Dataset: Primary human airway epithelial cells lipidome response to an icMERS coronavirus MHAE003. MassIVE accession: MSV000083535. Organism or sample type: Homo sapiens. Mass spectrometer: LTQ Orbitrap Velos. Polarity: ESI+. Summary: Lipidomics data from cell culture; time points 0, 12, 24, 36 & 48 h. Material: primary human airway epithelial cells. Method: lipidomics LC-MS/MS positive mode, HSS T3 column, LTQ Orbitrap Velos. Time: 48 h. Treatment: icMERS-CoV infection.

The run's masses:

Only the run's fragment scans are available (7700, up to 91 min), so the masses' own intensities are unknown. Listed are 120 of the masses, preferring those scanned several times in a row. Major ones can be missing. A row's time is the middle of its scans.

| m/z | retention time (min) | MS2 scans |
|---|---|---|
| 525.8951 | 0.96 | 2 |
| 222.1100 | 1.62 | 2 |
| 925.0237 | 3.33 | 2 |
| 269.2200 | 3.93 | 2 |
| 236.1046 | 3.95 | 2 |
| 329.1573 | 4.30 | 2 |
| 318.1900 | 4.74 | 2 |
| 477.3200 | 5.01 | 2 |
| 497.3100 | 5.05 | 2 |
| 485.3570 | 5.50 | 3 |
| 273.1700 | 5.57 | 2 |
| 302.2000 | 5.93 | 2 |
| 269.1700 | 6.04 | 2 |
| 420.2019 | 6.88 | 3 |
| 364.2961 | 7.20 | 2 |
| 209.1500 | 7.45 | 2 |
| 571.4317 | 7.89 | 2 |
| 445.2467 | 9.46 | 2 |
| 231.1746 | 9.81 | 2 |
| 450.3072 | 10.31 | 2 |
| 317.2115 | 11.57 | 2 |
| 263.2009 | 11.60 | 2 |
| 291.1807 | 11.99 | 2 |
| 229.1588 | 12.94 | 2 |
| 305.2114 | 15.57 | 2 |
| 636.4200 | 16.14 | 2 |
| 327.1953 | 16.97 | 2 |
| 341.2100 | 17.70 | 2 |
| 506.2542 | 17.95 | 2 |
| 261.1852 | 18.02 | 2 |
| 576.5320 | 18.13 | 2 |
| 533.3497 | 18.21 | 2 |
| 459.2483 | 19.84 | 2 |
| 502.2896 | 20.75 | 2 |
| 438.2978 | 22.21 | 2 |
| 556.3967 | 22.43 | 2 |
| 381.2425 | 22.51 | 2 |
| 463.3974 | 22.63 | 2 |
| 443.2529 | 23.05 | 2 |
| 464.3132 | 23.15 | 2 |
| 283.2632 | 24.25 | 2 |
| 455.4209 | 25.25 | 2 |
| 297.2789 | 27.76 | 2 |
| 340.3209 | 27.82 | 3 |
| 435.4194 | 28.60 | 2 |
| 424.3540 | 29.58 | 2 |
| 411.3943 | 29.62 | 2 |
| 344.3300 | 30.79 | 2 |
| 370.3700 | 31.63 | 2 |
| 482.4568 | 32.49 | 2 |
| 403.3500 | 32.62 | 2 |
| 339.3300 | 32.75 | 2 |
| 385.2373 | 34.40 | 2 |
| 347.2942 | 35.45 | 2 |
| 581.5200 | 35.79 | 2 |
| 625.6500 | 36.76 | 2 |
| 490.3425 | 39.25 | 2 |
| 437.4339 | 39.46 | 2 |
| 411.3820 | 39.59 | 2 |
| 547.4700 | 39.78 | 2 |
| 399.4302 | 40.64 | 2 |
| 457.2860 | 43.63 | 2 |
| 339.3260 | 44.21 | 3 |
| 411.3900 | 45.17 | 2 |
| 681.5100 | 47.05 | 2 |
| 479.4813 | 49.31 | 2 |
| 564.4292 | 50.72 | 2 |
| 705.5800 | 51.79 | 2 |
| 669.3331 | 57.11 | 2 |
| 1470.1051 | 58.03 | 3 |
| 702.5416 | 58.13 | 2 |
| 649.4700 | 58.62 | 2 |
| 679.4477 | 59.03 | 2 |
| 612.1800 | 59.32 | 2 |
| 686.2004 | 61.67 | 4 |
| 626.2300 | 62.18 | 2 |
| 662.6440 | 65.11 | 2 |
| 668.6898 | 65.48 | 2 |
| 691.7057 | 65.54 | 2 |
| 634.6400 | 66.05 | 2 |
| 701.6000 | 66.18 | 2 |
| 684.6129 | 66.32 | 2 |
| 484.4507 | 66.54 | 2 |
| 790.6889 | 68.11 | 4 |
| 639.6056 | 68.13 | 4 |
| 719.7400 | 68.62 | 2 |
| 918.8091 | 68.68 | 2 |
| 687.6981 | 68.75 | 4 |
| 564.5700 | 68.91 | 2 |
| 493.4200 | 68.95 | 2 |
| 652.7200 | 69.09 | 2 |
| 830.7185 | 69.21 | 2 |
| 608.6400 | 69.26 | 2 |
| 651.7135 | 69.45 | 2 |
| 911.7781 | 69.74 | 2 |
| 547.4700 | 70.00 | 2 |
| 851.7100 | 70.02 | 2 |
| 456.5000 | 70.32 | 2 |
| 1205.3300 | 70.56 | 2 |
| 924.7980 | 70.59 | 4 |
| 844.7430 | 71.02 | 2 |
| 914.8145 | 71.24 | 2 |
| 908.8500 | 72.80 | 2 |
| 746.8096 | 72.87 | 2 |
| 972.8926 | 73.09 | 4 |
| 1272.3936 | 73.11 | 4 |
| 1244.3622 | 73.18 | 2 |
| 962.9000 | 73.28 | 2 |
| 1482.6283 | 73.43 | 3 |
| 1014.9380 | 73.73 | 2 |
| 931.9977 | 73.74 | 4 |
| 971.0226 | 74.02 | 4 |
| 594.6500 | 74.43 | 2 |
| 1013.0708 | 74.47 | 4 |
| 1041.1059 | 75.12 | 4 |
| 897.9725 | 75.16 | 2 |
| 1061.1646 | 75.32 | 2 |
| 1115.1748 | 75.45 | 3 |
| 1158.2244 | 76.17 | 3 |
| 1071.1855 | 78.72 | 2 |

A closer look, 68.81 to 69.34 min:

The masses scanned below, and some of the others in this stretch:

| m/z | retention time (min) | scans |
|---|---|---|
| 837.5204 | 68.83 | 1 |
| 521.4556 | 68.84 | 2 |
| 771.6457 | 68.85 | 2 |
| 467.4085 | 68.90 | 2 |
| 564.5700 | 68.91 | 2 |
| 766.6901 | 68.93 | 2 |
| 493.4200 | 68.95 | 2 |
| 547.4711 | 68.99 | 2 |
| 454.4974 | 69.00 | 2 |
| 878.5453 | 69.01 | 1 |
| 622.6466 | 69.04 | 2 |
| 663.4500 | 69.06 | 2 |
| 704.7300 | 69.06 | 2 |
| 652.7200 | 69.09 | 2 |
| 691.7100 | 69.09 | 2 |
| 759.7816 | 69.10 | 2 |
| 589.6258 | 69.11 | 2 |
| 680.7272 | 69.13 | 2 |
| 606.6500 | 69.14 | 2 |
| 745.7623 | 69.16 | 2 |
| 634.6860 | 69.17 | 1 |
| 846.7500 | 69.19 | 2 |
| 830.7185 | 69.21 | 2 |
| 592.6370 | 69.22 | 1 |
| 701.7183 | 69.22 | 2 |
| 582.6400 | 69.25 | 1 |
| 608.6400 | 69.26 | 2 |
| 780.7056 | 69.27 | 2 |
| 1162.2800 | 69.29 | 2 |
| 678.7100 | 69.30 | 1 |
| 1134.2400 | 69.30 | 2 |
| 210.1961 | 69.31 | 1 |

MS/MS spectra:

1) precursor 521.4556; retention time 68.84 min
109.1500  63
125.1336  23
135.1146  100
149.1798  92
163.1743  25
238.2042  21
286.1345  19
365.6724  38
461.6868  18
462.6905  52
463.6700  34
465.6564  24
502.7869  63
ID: Best ion formula, uncertain: C33H61O4+.

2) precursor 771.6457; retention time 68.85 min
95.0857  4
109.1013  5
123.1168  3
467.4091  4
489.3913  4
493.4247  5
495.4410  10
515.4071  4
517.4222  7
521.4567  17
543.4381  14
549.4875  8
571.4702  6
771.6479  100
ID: Best ion formula, uncertain: C47H88NaO6+.
Peak formulas, by exact mass: 95.0857 C7H11+; 109.1013 C8H13+; 123.1168 C9H15+; 515.4071 C31H56NaO4+; 543.4381 C33H60NaO4+; 571.4702 C35H64NaO4+; 771.6479 C47H88NaO6+ precursor

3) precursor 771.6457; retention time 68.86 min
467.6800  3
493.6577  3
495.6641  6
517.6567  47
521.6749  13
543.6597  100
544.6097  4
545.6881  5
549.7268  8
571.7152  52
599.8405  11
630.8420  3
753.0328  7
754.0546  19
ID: Ion formula C47H88NaO6+; adduct and structure open. A better scan would help confirm this.

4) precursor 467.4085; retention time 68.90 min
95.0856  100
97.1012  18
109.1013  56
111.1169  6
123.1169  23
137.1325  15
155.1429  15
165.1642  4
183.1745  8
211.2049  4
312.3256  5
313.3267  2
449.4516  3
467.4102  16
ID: Best ion formula, uncertain: C29H55O4+. Possibly formed in the source. Estimated probability 0.66.
Peak formulas, by exact mass: 95.0856 C7H11+; 97.1012 C7H13+; 109.1013 C8H13+; 111.1169 C8H15+; 123.1169 C9H15+; 137.1325 C10H17+; 155.1429 C10H19O+; 183.1745 C12H23O+; 211.2049 C14H27O+; 467.4102 C29H55O4+ precursor

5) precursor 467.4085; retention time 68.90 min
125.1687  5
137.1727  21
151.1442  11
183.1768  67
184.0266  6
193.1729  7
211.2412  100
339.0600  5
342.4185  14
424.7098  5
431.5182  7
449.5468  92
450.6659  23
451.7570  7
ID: Best ion formula, uncertain: C29H55O4+. Possibly formed in the source. Much of the strong signal is not assigned to this ion.

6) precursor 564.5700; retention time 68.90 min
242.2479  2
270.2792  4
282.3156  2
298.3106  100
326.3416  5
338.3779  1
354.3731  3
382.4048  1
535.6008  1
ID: Ion formula C37H74NO2+; adduct and structure open. Estimated probability 0.98.
Peak formulas, by exact mass: 298.3106 C19H40NO+; 326.3416 C21H44NO+

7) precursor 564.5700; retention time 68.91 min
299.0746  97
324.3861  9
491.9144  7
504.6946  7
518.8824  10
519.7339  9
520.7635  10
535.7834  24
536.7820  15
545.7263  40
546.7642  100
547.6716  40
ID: Ion formula C37H74NO2+; adduct and structure open. A better scan would help confirm this.

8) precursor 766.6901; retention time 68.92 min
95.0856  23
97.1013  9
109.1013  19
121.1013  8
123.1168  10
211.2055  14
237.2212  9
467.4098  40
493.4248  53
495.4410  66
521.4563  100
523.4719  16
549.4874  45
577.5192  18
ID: [M+NH4]+ of TG 44:1, C47H88O6 (rule-based lipid annotation). Sum composition; the individual chains are not resolved.
Peak formulas, by exact mass: 95.0856 C7H11+; 97.1013 C7H13+; 109.1013 C8H13+; 121.1013 C9H13+; 123.1168 C9H15+; 211.2055 C14H27O+; 237.2212 C16H29O+; 467.4098 C29H55O4+; 493.4248 C31H57O4+; 495.4410 C31H59O4+; 521.4563 C33H61O4+; 523.4719 C33H63O4+; 549.4874 C35H65O4+; 577.5192 C37H69O4+

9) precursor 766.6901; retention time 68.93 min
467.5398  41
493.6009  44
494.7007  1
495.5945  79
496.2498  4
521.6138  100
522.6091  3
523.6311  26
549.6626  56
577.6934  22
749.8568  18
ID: Ion formula C47H92NO6+; adduct and structure open. A better scan would help confirm this.

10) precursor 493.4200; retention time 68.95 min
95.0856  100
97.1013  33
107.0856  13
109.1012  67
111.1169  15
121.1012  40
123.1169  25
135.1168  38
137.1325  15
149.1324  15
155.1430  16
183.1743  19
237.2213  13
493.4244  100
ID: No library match. No formula scored well. By mass alone: 149.1324 C11H17+, 137.1325 C10H17+, 135.1168 C10H15+, 123.1169 C9H15+, 121.1012 C9H13+, 111.1169 C8H15+, 109.1012 C8H13+, 107.0856 C8H11+, 97.1013 C7H13+, 95.0856 C7H11+.

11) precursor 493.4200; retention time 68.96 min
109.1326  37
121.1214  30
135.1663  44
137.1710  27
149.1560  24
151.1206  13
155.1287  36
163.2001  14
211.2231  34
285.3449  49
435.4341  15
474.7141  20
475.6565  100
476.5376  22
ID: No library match. No formula scored well. By mass alone: 155.1287 C7H15N4+.

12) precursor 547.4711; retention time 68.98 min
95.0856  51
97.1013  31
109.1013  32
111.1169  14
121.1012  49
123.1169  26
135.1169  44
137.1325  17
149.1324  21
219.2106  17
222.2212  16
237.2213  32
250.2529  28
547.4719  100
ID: Ion formula C35H63O4+; adduct and structure open. Estimated probability 0.97. Class: Glycerolipids.
Peak formulas, by exact mass: 95.0856 C7H11+; 97.1013 C7H13+; 109.1013 C8H13+; 111.1169 C8H15+; 121.1012 C9H13+; 123.1169 C9H15+; 135.1169 C10H15+; 137.1325 C10H17+; 149.1324 C11H17+; 219.2106 C16H27+; 237.2213 C16H29O+; 547.4719 C35H63O4+ precursor

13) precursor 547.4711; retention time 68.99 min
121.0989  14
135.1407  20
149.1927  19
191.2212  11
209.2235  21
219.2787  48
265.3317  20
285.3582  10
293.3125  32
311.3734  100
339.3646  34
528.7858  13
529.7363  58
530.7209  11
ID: Best ion formula, uncertain: C35H63O4+.

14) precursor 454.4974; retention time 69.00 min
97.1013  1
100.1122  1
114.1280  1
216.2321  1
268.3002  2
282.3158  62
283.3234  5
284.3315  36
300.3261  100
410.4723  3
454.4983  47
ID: C30H64NO+; most likely C30H64NO as [M]+. No structure assigned. Estimated probability 0.78.
Peak formulas, by exact mass: 282.3158 C19H40N+; 284.3315 C19H42N+; 300.3261 C19H42NO+; 454.4983 C30H64NO+ precursor

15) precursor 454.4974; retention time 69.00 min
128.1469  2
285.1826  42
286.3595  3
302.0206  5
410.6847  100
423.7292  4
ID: Best ion formula, uncertain: C30H64NO+.

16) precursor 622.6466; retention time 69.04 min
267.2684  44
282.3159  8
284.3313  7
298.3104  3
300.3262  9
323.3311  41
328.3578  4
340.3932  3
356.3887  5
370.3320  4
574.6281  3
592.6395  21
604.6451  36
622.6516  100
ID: C41H84NO2+; most likely C41H83NO2 as [M+H]+. No structure assigned. Estimated probability 0.81.
Peak formulas, by exact mass: 267.2684 C18H35O+; 282.3159 C19H40N+; 284.3313 C19H42N+; 298.3104 C19H40NO+; 300.3262 C19H42NO+; 323.3311 C22H43O+; 328.3578 C21H46NO+; 340.3932 C23H50N+; 356.3887 C23H50NO+; 574.6281 C40H80N+ loss of CH4O2; 592.6395 C40H82NO+ loss of CH2O; 622.6516 C41H84NO2+ precursor

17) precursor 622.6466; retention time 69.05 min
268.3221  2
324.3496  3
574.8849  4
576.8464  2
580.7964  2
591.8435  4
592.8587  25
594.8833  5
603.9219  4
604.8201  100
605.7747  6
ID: Best ion formula, uncertain: C41H84NO2+. A better scan would help confirm this.

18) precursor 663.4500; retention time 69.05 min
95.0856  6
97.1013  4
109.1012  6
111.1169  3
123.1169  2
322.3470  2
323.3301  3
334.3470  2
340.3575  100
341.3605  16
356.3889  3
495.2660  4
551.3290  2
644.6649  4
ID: Best ion formula, uncertain: C42H64O4P+. Much of the strong signal is not assigned to this ion.

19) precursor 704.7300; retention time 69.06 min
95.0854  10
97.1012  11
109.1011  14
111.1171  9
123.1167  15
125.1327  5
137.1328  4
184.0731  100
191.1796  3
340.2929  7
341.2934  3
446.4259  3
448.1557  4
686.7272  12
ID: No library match. No formula scored well. By mass alone: 125.1327 C9H17+, 123.1167 C9H15+, 111.1171 C8H15+, 109.1011 C8H13+, 97.1012 C7H13+, 95.0854 C7H11+.

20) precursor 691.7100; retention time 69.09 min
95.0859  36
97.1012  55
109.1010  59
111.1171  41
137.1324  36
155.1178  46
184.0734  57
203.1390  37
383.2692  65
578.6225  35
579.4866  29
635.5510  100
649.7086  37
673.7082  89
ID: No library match. No formula scored well. By mass alone: 137.1324 C10H17+, 111.1171 C8H15+, 109.1010 C8H13+, 97.1012 C7H13+, 95.0859 C7H11+.

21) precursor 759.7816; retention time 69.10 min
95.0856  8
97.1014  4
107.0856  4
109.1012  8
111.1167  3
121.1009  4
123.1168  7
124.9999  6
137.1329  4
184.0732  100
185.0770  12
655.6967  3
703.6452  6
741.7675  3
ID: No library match. No formula scored well. By mass alone: 123.1168 C9H15+, 109.1012 C8H13+, 95.0856 C7H11+.

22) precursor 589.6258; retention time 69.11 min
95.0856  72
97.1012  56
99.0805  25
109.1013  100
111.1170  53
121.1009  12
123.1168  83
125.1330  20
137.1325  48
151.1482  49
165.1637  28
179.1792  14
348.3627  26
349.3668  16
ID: Best ion formula, uncertain: C41H81O+. Estimated probability 0.52.
Peak formulas, by exact mass: 95.0856 C7H11+; 97.1012 C7H13+; 99.0805 C6H11O+; 109.1013 C8H13+; 111.1170 C8H15+; 121.1009 C9H13+; 123.1168 C9H15+; 125.1330 C9H17+; 137.1325 C10H17+; 151.1482 C11H19+; 165.1637 C12H21+; 179.1792 C13H23+

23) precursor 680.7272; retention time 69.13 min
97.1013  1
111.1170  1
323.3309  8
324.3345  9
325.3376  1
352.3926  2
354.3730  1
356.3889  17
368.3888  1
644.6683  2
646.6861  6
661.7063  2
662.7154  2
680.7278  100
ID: Reads as inorganic or metal-containing ion. A better scan would help confirm this. Estimated probability 0.78.

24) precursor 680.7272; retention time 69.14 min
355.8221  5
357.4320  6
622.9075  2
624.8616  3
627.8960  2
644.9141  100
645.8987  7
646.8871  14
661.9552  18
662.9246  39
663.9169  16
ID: Reads as inorganic or metal-containing ion. A better scan would help confirm this. Estimated probability 0.72.

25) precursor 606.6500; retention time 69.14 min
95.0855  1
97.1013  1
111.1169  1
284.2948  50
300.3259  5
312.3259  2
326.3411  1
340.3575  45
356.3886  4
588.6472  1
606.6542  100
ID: Best ion formula, uncertain: C41H84NO+. Estimated probability 0.67.
Peak formulas, by exact mass: 284.2948 C18H38NO+; 300.3259 C19H42NO+; 312.3259 C20H42NO+; 340.3575 C22H46NO+; 356.3886 C23H50NO+; 606.6542 C41H84NO+ precursor
Candidates for C41H83NO [M+H]+, with the chance of each: CCCCCCCCCCCCCCCCCCCCCC(=O)NCCCCCCCCCCCCCCCCCCC (in silico) 7%; CCCCCCCCCCCCCCCCCCCCCCCNC(=O)CCCCCCCCCCCCCCCCC (in silico) 5%; other 88%

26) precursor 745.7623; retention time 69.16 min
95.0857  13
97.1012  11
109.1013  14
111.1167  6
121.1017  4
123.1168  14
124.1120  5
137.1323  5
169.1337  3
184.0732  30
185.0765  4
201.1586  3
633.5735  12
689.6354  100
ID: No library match. No formula scored well. By mass alone: 123.1168 C9H15+, 111.1167 C8H15+, 109.1013 C8H13+, 97.1012 C7H13+, 95.0857 C7H11+.

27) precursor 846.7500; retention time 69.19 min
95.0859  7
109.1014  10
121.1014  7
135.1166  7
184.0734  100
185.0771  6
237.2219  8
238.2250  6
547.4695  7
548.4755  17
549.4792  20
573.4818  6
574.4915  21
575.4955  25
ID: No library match. No formula scored well. By mass alone: 135.1166 C10H15+, 121.1014 C9H13+, 109.1014 C8H13+, 95.0859 C7H11+.

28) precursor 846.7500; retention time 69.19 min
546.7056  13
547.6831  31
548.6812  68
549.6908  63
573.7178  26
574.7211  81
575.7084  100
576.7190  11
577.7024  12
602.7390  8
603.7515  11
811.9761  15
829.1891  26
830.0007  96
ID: Ion formula C53H100NO6+; adduct and structure open. A better scan would help confirm this.

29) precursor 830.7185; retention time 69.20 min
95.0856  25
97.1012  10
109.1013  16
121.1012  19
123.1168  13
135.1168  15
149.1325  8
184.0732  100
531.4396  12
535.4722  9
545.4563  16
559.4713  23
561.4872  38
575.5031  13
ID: [M+NH4]+ of TG 49:4, C52H92O6 (rule-based lipid annotation).
Peak formulas, by exact mass: 95.0856 C7H11+; 97.1012 C7H13+; 109.1013 C8H13+; 121.1012 C9H13+; 123.1168 C9H15+; 135.1168 C10H15+; 149.1325 C11H17+; 531.4396 C34H59O4+; 535.4722 C34H63O4+; 545.4563 C35H61O4+; 559.4713 C36H63O4+; 561.4872 C36H65O4+; 575.5031 C37H67O4+

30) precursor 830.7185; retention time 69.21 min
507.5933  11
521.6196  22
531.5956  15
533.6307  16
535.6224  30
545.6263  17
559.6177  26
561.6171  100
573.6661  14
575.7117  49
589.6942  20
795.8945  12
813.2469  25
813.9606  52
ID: Ion formula C52H96NO6+; adduct and structure open. A better scan would help confirm this.

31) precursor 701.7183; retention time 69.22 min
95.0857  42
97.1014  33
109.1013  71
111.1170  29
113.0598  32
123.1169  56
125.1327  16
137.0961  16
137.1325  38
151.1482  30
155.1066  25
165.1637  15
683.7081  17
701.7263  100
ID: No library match. Formula candidates: C48H93O2+ 0.86. Assuming C48H93O2+: assigned ions: 683.7081 C48H91O+, 165.1637 C12H21+, 155.1066 C9H15O2+, 151.1482 C11H19+, 137.1325 C10H17+, 137.0961 C9H13O+, 125.1327 C9H17+, 123.1169 C9H15+, 113.0598 C6H9O2+, 111.1170 C8H15+, 109.1013 C8H13+, 97.1014 C7H13+, 95.0857 C7H11+. Losses from the precursor: H2O to 683.7081.

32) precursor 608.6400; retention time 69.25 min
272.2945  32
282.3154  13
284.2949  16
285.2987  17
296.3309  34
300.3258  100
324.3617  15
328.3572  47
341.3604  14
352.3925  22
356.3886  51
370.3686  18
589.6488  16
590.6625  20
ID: Reads as inorganic or metal-containing ion. A better scan would help confirm this. Estimated probability 0.56.

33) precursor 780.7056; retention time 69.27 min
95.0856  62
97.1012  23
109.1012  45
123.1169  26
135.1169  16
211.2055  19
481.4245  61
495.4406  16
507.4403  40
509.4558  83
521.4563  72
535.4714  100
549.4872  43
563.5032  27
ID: [M+NH4]+ of TG 45:1, C48H90O6 (rule-based lipid annotation). Only the total of carbons and double bonds is known.
Peak formulas, by exact mass: 95.0856 C7H11+; 97.1012 C7H13+; 109.1012 C8H13+; 123.1169 C9H15+; 135.1169 C10H15+; 211.2055 C14H27O+; 481.4245 C30H57O4+; 495.4406 C31H59O4+; 507.4403 C32H59O4+; 509.4558 C32H61O4+; 521.4563 C33H61O4+; 535.4714 C34H63O4+; 549.4872 C35H65O4+; 563.5032 C36H67O4+

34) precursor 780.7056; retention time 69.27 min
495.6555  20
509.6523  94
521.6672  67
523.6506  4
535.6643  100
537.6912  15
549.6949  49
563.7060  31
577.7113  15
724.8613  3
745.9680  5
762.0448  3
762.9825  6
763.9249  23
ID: Ion formula C48H94NO6+; adduct and structure open. A better scan would help confirm this.

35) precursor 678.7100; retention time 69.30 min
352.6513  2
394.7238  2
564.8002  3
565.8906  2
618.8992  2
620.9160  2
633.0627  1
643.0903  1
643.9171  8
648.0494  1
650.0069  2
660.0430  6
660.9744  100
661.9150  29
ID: Best ion formula, uncertain: C45H92NO2+. A better scan would help confirm this.

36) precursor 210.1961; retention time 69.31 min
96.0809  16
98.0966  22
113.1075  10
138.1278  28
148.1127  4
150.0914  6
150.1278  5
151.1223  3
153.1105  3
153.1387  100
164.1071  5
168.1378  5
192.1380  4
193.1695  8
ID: C12H24N3+; most likely C12H23N3 as [M+H]+. No structure assigned. Estimated probability 0.85.
Peak formulas, by exact mass: 96.0809 C6H10N+; 98.0966 C6H12N+; 113.1075 C6H13N2+ loss of C6H11N; 138.1278 C9H16N+ loss of C3H8N2; 150.1278 C10H16N+ loss of C2H8N2; 153.1387 C9H17N2+ loss of C3H7N; 193.1695 C12H21N2+ loss of NH3

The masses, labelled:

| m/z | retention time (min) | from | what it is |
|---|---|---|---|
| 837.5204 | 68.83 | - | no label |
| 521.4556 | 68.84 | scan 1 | tentatively C33H61O4+ |
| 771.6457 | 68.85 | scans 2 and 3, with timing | probably [M+Na]+ of the molecule that gives 766.6901 (TG 44:1) |
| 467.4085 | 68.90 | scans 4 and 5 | tentatively C29H55O4+ |
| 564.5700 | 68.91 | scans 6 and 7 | C37H74NO2+ |
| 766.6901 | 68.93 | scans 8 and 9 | TG 44:1, C47H88O6 [M+NH4]+ |
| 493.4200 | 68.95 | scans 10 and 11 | no label |
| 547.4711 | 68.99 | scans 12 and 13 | C35H63O4+ |
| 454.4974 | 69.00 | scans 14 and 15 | probably C30H64NO [M]+ |
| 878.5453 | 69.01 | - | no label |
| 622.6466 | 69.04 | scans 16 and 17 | probably C41H83NO2 [M+H]+ |
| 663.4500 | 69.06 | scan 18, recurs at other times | tentatively C42H64O4P+ (the spectrum may be mixed) (perhaps background, or a peak's tail) |
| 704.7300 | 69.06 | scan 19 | no label |
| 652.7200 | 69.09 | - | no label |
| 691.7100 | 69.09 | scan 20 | no label |
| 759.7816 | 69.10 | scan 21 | no label |
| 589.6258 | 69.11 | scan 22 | tentatively C41H81O+ |
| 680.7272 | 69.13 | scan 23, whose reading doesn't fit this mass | no label |
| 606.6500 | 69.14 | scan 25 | tentatively C41H84NO+ |
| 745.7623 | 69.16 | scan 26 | no label |
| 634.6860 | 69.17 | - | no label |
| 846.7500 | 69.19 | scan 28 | probably C53H100NO6+ |
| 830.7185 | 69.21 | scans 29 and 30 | TG 49:4, C52H92O6 [M+NH4]+ |
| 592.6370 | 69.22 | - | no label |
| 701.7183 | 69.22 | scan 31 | no label |
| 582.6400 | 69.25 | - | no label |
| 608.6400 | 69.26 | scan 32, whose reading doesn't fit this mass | no label |
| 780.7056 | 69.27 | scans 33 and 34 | TG 45:1, C48H90O6 [M+NH4]+ |
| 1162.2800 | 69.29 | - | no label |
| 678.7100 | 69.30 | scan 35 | tentatively C45H92NO2+ |
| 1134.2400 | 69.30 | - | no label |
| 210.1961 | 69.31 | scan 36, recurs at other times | probably C12H23N3 [M+H]+ (perhaps background, or a peak's tail) |

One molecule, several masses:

- At 68.93 min, 2 masses probably come from one molecule, TG 44:1 (C47H88O6): 766.6901 [M+NH4]+ and 771.6457 [M+Na]+.